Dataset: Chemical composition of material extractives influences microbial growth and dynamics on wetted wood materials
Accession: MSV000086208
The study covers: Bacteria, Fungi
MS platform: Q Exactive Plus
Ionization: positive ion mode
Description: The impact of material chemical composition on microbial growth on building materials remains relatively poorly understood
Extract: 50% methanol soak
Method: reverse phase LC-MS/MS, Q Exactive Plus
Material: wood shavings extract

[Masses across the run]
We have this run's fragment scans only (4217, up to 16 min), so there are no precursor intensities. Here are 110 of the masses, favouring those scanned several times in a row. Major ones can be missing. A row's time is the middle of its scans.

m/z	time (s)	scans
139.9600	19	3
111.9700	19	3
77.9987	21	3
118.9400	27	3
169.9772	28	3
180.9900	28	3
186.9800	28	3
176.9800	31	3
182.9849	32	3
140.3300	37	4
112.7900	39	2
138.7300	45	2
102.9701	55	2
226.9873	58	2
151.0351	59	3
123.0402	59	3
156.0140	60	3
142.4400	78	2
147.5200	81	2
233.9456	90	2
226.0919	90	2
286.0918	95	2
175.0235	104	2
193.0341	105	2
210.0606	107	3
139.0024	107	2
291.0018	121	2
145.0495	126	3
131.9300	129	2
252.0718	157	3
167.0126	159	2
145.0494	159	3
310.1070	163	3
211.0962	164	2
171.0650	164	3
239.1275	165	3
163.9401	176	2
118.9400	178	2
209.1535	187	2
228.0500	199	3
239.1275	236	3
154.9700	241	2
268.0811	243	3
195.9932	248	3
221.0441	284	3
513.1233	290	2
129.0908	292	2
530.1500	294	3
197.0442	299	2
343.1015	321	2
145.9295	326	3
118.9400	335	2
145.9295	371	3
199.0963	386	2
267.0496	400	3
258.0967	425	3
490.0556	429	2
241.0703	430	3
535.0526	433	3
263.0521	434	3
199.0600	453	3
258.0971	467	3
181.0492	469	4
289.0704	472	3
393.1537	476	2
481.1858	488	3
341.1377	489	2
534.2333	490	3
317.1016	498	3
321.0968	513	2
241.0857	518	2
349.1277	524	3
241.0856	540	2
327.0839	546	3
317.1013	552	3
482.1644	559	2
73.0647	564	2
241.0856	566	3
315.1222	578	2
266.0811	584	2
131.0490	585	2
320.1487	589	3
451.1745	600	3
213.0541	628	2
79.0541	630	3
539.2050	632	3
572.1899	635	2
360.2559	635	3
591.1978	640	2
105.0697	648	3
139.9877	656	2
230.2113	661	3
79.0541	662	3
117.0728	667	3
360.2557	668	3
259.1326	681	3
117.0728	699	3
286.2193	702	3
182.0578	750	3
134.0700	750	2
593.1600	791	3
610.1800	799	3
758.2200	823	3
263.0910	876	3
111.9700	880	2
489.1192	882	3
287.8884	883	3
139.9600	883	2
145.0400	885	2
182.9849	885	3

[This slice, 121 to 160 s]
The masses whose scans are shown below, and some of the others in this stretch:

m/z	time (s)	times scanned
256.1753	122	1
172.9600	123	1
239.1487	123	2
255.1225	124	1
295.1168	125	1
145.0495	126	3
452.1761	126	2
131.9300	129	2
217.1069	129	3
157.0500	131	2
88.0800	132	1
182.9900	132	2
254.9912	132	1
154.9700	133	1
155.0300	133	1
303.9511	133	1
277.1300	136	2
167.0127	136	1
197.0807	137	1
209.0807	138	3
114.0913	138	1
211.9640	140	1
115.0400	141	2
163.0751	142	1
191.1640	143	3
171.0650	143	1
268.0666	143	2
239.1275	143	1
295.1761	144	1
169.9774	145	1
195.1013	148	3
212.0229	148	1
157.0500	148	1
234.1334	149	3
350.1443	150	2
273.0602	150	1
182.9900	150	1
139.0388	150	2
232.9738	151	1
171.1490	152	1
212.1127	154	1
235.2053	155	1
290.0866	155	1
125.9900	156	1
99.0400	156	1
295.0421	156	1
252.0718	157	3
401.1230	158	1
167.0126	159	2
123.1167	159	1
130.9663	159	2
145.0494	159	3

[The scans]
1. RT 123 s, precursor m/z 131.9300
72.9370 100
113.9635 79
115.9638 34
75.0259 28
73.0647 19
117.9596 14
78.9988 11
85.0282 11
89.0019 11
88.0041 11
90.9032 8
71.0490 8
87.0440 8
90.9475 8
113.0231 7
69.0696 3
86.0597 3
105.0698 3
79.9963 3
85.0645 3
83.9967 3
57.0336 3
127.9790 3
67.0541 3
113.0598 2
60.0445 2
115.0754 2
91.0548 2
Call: Likely inorganic or metal-containing ion.

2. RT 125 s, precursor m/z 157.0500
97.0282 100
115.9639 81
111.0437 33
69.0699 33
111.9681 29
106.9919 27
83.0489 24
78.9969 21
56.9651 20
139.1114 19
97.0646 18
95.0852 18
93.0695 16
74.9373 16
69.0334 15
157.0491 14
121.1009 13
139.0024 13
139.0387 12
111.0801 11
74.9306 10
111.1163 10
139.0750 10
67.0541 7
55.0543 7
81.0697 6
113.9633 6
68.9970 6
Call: C7H9O4+; most likely C7H8O4 as [M+H]+. No structure assigned.

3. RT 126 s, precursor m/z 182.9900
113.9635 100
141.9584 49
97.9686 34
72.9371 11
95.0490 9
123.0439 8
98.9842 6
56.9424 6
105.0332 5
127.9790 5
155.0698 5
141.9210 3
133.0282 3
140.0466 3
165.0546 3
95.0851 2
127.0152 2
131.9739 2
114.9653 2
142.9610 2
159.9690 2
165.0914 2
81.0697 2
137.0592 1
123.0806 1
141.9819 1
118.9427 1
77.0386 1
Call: Likely inorganic or metal-containing ion.

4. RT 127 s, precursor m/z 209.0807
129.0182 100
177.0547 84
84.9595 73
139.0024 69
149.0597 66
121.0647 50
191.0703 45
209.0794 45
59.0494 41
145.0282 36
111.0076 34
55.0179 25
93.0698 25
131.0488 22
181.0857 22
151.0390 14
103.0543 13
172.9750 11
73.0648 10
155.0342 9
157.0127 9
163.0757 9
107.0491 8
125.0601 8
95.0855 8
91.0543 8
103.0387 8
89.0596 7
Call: The ion is C11H13O4+.
Peak formulas, by exact mass:
  55.0179 C3H3O+
  59.0494 C3H7O+
  73.0648 C4H9O+
  89.0596 C4H9O2+
  91.0543 C7H7+
  93.0698 C7H9+
  95.0855 C7H11+
  103.0387 C4H7O3+
  103.0543 C8H7+
  107.0491 C7H7O+
  111.0076 C5H3O3+ loss of C6H10O
  121.0647 C8H9O+ loss of C3H4O3
  125.0601 C7H9O2+ loss of C4H4O2
  129.0182 C5H5O4+ loss of C6H8
  131.0488 C9H7O+ loss of C2H6O3
  145.0282 C9H5O2+
  149.0597 C9H9O2+ loss of C2H4O2
  151.0390 C8H7O3+ loss of C3H6O
  155.0342 C7H7O4+ loss of C4H6
  163.0757 C10H11O2+ loss of CH2O2
  177.0547 C10H9O3+ loss of CH4O
  181.0857 C10H13O3+ loss of CO
  191.0703 C11H11O3+ loss of H2O
  209.0794 C11H13O4+ precursor

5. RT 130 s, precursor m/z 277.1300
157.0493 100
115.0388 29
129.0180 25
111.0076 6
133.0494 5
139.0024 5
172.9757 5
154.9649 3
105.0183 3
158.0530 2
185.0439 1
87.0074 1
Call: Triethyl citrate, CCOC(=O)CC(O)(CC(=O)OCC)C(=O)OCC; C12H20O7, [M+H]+. No standard was run.
Peak formulas, by exact mass:
  111.0076 C5H3O3+
  115.0388 C5H7O3+
  129.0180 C5H5O4+
  133.0494 C5H9O4+
  157.0493 C7H9O4+
Ranked candidates for C12H20O7 [M+H]+:
  Triethyl citrate, CCOC(=O)CC(O)(CC(=O)OCC)C(=O)OCC, p=93%
  none of these, p=7%

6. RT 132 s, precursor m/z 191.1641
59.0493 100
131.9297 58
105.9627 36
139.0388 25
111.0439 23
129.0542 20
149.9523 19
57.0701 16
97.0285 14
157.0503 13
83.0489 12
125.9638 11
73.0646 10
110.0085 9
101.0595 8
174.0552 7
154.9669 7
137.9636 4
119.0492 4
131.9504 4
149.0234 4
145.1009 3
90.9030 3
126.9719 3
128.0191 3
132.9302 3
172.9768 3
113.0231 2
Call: C10H23O3+; most likely C10H22O3 as [M+H]+. No structure assigned. Some main peaks are unassigned, so the spectrum may be mixed.

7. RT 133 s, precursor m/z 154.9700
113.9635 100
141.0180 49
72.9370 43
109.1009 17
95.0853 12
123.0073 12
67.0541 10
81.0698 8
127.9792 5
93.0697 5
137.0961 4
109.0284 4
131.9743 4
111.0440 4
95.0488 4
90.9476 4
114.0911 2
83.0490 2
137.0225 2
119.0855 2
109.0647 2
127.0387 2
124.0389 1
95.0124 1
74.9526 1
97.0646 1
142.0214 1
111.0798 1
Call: Likely inorganic or metal-containing ion.

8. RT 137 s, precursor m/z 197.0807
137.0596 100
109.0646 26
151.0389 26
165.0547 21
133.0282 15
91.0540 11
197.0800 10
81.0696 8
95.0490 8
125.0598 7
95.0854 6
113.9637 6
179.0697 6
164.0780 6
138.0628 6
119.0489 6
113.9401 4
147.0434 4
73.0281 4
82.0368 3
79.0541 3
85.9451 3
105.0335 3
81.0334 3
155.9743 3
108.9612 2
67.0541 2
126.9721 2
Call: Tentative composition C8H14NaO4+.
Peak formulas, by exact mass:
  81.0696 C6H9+
  91.0540 C7H7+
  95.0490 C6H7O+
  95.0854 C7H11+
  109.0646 C7H9O+
  119.0489 C8H7O+
  125.0598 C7H9O2+
  137.0596 C8H9O2+
  179.0697 C8H12NaO3+ loss of H2O
  197.0800 C8H14NaO4+ precursor
Ranked candidates for C8H14O4 [M+Na]+:
  Suberic acid, O=C(O)CCCCCCC(=O)O, p=16%
  none of these, p=84%

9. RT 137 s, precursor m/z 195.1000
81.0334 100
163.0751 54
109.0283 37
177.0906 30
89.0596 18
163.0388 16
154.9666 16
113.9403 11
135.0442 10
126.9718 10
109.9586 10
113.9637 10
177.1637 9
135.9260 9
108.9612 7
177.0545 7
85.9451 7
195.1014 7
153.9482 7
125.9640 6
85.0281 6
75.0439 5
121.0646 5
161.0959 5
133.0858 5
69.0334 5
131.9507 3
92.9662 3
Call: C11H15O3+; most likely C11H14O3 as [M+H]+. No structure assigned.
Peak formulas, by exact mass:
  69.0334 C4H5O+
  75.0439 C3H7O2+
  81.0334 C5H5O+
  85.0281 C4H5O2+
  109.0283 C6H5O2+ loss of C5H10O
  121.0646 C8H9O+ loss of C3H6O2
  135.0442 C8H7O2+ loss of C3H8O
  163.0751 C10H11O2+ loss of CH4O
  177.0906 C11H13O2+ loss of H2O
  195.1014 C11H15O3+ precursor

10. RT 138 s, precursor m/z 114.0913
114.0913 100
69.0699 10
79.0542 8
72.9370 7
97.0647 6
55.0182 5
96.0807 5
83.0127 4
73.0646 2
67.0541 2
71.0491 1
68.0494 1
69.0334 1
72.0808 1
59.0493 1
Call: C6H12NO+; most likely C6H11NO as [M+H]+. No structure assigned.
Peak formulas, by exact mass:
  55.0182 C3H3O+ loss of C3H9N
  59.0493 C3H7O+ loss of C3H5N
  67.0541 C5H7+ loss of CH5NO
  68.0494 C4H6N+ loss of C2H6O
  69.0334 C4H5O+ loss of C2H7N
  69.0699 C5H9+ loss of CH3NO
  71.0491 C4H7O+ loss of C2H5N
  72.0808 C4H10N+ loss of C2H2O
  73.0646 C4H9O+ loss of C2H3N
  79.0542 C6H7+ loss of H2O + NH3
  96.0807 C6H10N+ loss of H2O
  97.0647 C6H9O+ loss of NH3
  114.0913 C6H12NO+ precursor

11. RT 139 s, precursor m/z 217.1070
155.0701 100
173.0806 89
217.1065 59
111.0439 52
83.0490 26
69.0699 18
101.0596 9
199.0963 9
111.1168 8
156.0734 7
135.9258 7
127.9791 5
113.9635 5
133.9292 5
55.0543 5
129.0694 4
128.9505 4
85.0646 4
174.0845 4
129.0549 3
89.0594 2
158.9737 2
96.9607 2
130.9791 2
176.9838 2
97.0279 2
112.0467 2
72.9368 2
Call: [M+H]+ of C10H16O5; best candidate, uncertain: Lactone G (AA-DEG), O=C1CCCCC(=O)OCCOCCO1.
Peak formulas, by exact mass:
  55.0543 C4H7+
  69.0699 C5H9+
  83.0490 C5H7O+
  101.0596 C5H9O2+
  111.0439 C6H7O2+
  111.1168 C8H15+
  155.0701 C8H11O3+ loss of C2H6O2
  173.0806 C8H13O4+ loss of C2H4O
  199.0963 C10H15O4+ loss of H2O
  217.1065 C10H17O5+ precursor
Ranked candidates:
  Lactone G (AA-DEG), O=C1CCCCC(=O)OCCOCCO1 as [M+H]+, p=65%
  bis(2-hydroxyethyl) hexanedioate, O=C(CCCCC(=O)OCCO)OCCO as [M+H-H2O]+, p=7%
  6-[2-(2-hydroxyethoxy)ethoxy]-6-oxohexanoic acid, O=C(O)CCCCC(=O)OCCOCCO as [M+H-H2O]+, p=6%
  none of these, p=22%

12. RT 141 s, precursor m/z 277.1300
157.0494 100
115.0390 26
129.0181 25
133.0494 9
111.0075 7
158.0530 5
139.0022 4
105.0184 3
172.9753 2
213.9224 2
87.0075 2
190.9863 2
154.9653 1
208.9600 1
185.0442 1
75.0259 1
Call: Triethyl citrate, CCOC(=O)CC(O)(CC(=O)OCC)C(=O)OCC; C12H20O7, [M+H]+. No standard was run. Class: Carboxylic acids and derivatives.
Peak formulas, by exact mass:
  111.0075 C5H3O3+
  115.0390 C5H7O3+
  129.0181 C5H5O4+
  133.0494 C5H9O4+
  157.0494 C7H9O4+
Ranked candidates for C12H20O7 [M+H]+:
  Triethyl citrate, CCOC(=O)CC(O)(CC(=O)OCC)C(=O)OCC, p=93%
  none of these, p=7%

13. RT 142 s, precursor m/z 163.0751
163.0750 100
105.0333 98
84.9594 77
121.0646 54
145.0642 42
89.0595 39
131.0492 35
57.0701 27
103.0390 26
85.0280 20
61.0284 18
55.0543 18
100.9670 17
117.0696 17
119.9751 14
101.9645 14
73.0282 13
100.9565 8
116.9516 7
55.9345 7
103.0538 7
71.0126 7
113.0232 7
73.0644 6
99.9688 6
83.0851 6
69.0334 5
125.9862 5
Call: The ion is C10H11O2+. May be an in-source fragment.
Peak formulas, by exact mass:
  55.0543 C4H7+
  61.0284 C2H5O2+
  69.0334 C4H5O+ loss of C6H6O
  71.0126 C3H3O2+ loss of C7H8
  73.0282 C3H5O2+ loss of C7H6
  85.0280 C4H5O2+ loss of C6H6
  103.0538 C8H7+ loss of C2H4O2
  105.0333 C7H5O+ loss of C3H6O
  117.0696 C9H9+ loss of CH2O2
  121.0646 C8H9O+ loss of C2H2O
  131.0492 C9H7O+ loss of CH4O
  145.0642 C10H9O+ loss of H2O
  163.0750 C10H11O2+ precursor

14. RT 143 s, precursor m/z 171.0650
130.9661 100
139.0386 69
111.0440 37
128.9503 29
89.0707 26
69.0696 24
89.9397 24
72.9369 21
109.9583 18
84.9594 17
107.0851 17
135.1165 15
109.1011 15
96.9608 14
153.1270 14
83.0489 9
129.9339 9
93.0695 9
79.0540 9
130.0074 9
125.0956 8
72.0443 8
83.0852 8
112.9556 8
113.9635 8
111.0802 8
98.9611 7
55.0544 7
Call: C8H11O4+; most likely C8H10O4 as [M+H]+. No structure assigned. Some main peaks are unassigned, so the spectrum may be mixed.

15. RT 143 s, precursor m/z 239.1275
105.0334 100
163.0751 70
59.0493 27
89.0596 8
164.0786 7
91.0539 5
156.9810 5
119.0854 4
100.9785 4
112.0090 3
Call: C13H19O4+; most likely C13H18O4 as [M+H]+. No structure assigned.
Peak formulas, by exact mass:
  59.0493 C3H7O+
  89.0596 C4H9O2+
  91.0539 C7H7+
  105.0334 C7H5O+
  163.0751 C10H11O2+ loss of C3H8O2
Ranked candidates for C13H18O4 [M+H]+:
  2-[2-(2-methoxyethoxy)ethoxy]-1-phenylethanone, COCCOCCOCC(=O)c1ccccc1, p=14%
  1-(2-hydroxypropoxy)propan-2-yl benzoate, CC(O)COCC(C)OC(=O)c1ccccc1, p=9%
  none of these, p=77%

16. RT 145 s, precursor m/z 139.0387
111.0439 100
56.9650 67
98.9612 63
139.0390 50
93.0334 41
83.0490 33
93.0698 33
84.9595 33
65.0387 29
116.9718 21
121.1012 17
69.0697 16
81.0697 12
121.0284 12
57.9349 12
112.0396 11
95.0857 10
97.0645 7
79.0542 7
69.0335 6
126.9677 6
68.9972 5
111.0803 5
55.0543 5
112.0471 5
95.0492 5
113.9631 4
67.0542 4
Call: The ion is C7H7O3+.

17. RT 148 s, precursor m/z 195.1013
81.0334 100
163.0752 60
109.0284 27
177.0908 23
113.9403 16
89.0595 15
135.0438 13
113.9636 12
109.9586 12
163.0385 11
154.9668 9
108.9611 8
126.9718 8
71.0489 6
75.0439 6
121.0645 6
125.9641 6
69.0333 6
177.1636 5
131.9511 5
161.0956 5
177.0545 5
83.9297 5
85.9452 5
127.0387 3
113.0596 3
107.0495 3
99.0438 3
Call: C11H15O3+; most likely C11H14O3 as [M+H]+. No structure assigned.
Peak formulas, by exact mass:
  69.0333 C4H5O+
  71.0489 C4H7O+
  75.0439 C3H7O2+
  81.0334 C5H5O+
  109.0284 C6H5O2+ loss of C5H10O
  121.0645 C8H9O+ loss of C3H6O2
  135.0438 C8H7O2+ loss of C3H8O
  163.0752 C10H11O2+ loss of CH4O
  177.0908 C11H13O2+ loss of H2O

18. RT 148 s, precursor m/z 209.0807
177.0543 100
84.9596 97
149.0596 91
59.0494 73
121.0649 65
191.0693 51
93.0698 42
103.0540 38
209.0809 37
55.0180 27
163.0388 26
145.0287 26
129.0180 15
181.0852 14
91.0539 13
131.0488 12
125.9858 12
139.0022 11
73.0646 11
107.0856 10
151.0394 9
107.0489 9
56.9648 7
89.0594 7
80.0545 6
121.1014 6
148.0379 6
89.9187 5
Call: The ion is C11H13O4+.
Peak formulas, by exact mass:
  55.0180 C3H3O+
  59.0494 C3H7O+
  73.0646 C4H9O+
  89.0594 C4H9O2+
  91.0539 C7H7+
  93.0698 C7H9+
  103.0540 C8H7+
  107.0489 C7H7O+
  107.0856 C8H11+
  121.0649 C8H9O+ loss of C3H4O3
  121.1014 C9H13+ loss of C2O4
  129.0180 C5H5O4+ loss of C6H8
  131.0488 C9H7O+ loss of C2H6O3
  145.0287 C9H5O2+
  149.0596 C9H9O2+ loss of C2H4O2
  151.0394 C8H7O3+ loss of C3H6O
  163.0388 C9H7O3+ loss of C2H6O
  177.0543 C10H9O3+ loss of CH4O
  181.0852 C10H13O3+ loss of CO
  191.0693 C11H11O3+ loss of H2O
  209.0809 C11H13O4+ precursor
Ranked candidates for C11H12O4 [M+H]+:
  Sinapaldehyde, COc1cc(C=CC=O)cc(OC)c1O, p=19%
  Methyl ferulate, COC(=O)C=Cc1ccc(O)c(OC)c1, p=6%
  none of these, p=75%

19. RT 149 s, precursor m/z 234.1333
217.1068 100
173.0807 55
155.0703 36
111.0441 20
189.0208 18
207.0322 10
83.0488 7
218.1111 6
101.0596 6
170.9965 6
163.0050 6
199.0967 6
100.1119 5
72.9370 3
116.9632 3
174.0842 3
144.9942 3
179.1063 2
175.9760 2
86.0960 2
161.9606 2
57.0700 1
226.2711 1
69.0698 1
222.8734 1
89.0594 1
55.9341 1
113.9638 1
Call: Likely Lactone G (AA-DEG), O=C1CCCCC(=O)OCCOCCO1 (C10H16O5, [M+NH4]+).
Peak formulas, by exact mass:
  83.0488 C5H7O+
  101.0596 C5H9O2+
  111.0441 C6H7O2+
  155.0703 C8H11O3+
  173.0807 C8H13O4+ loss of C2H7NO
  199.0967 C10H15O4+ loss of H2O + NH3
  217.1068 C10H17O5+ loss of NH3
Ranked candidates for C10H16O5 [M+NH4]+:
  Lactone G (AA-DEG), O=C1CCCCC(=O)OCCOCCO1, p=83%
  none of these, p=17%

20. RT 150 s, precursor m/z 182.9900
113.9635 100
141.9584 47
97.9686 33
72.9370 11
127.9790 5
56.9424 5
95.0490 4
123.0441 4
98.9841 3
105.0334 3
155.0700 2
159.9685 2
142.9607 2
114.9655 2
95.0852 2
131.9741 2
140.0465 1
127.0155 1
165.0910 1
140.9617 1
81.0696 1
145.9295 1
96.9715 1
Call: Likely inorganic or metal-containing ion.

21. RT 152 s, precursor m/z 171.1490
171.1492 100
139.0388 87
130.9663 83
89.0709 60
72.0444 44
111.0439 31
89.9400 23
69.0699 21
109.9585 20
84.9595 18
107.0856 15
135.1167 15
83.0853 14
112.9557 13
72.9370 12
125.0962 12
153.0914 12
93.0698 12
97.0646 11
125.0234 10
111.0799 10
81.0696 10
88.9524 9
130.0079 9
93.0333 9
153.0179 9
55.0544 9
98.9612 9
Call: The ion is C9H19N2O+.

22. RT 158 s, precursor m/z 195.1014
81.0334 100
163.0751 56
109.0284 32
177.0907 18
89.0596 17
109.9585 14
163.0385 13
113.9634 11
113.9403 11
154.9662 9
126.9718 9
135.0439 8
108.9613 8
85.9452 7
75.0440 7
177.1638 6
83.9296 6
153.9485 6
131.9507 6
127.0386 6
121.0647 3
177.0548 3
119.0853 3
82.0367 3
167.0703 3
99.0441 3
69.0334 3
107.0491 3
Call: C11H15O3+; most likely C11H14O3 as [M+H]+. No structure assigned.
Peak formulas, by exact mass:
  75.0440 C3H7O2+
  81.0334 C5H5O+
  109.0284 C6H5O2+ loss of C5H10O
  127.0386 C6H7O3+ loss of C5H8
  135.0439 C8H7O2+ loss of C3H8O
  163.0751 C10H11O2+ loss of CH4O
  177.0907 C11H13O2+ loss of H2O

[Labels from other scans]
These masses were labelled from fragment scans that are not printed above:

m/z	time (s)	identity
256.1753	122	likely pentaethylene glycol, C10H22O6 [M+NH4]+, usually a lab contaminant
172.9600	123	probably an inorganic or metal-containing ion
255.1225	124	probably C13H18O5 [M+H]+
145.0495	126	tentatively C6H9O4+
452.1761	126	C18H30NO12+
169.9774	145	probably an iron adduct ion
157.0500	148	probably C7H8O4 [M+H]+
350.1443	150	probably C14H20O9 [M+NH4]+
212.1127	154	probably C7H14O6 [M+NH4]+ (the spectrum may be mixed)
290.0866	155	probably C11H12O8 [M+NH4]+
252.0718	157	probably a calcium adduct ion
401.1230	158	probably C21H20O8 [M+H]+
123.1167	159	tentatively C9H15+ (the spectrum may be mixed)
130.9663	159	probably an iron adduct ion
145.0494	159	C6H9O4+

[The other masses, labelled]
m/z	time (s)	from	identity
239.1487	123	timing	probably [M+H]+ of the molecule that gives 256.1753 (likely pentaethylene glycol), usually a lab contaminant
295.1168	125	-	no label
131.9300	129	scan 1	probably an inorganic or metal-containing ion
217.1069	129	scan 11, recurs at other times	tentatively Lactone G (AA-DEG), C10H16O5 [M+H]+, usually a lab contaminant (perhaps background, or a peak's tail)
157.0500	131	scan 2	probably C7H8O4 [M+H]+
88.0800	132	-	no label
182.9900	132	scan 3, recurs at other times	probably an inorganic or metal-containing ion (perhaps background, or a peak's tail)
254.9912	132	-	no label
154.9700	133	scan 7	probably an inorganic or metal-containing ion
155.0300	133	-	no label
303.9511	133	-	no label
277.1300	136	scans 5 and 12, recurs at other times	Triethyl citrate, C12H20O7 [M+H]+, usually a lab contaminant (perhaps background, or a peak's tail)
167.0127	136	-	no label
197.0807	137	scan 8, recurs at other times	tentatively C8H14NaO4+ (perhaps background, or a peak's tail)
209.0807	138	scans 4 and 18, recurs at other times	C11H13O4+ (perhaps background, or a peak's tail)
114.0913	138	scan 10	probably C6H11NO [M+H]+
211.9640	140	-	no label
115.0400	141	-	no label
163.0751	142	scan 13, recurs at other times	C10H11O2+ (perhaps background, or a peak's tail)
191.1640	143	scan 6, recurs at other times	probably C10H22O3 [M+H]+ (the spectrum may be mixed) (perhaps background, or a peak's tail)
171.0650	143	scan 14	probably C8H10O4 [M+H]+ (the spectrum may be mixed)
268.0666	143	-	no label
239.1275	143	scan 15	probably C13H18O4 [M+H]+
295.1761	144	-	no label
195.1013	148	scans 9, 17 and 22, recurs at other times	probably C11H14O3 [M+H]+ (perhaps background, or a peak's tail)
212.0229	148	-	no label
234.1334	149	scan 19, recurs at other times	likely Lactone G (AA-DEG), C10H16O5 [M+NH4]+, usually a lab contaminant (perhaps background, or a peak's tail)
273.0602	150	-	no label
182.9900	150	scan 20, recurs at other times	probably an inorganic or metal-containing ion (perhaps background, or a peak's tail)
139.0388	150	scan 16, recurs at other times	probably C7H7O3+ (perhaps background, or a peak's tail)
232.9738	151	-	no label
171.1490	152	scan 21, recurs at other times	probably C9H19N2O+ (perhaps background, or a peak's tail)
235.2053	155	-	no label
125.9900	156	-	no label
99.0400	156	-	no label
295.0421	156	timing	probably [M+Na]+ of the molecule that gives 290.0866 (C11H12O8)
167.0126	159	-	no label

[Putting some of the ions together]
- At 122 s, 2 masses probably come from one molecule, likely pentaethylene glycol (C10H22O6), usually a lab contaminant: 256.1753 [M+NH4]+ and 239.1487 [M+H]+.
- At 155 s, 2 masses probably come from one molecule, C11H12O8: 290.0866 [M+NH4]+ and 295.0421 [M+Na]+.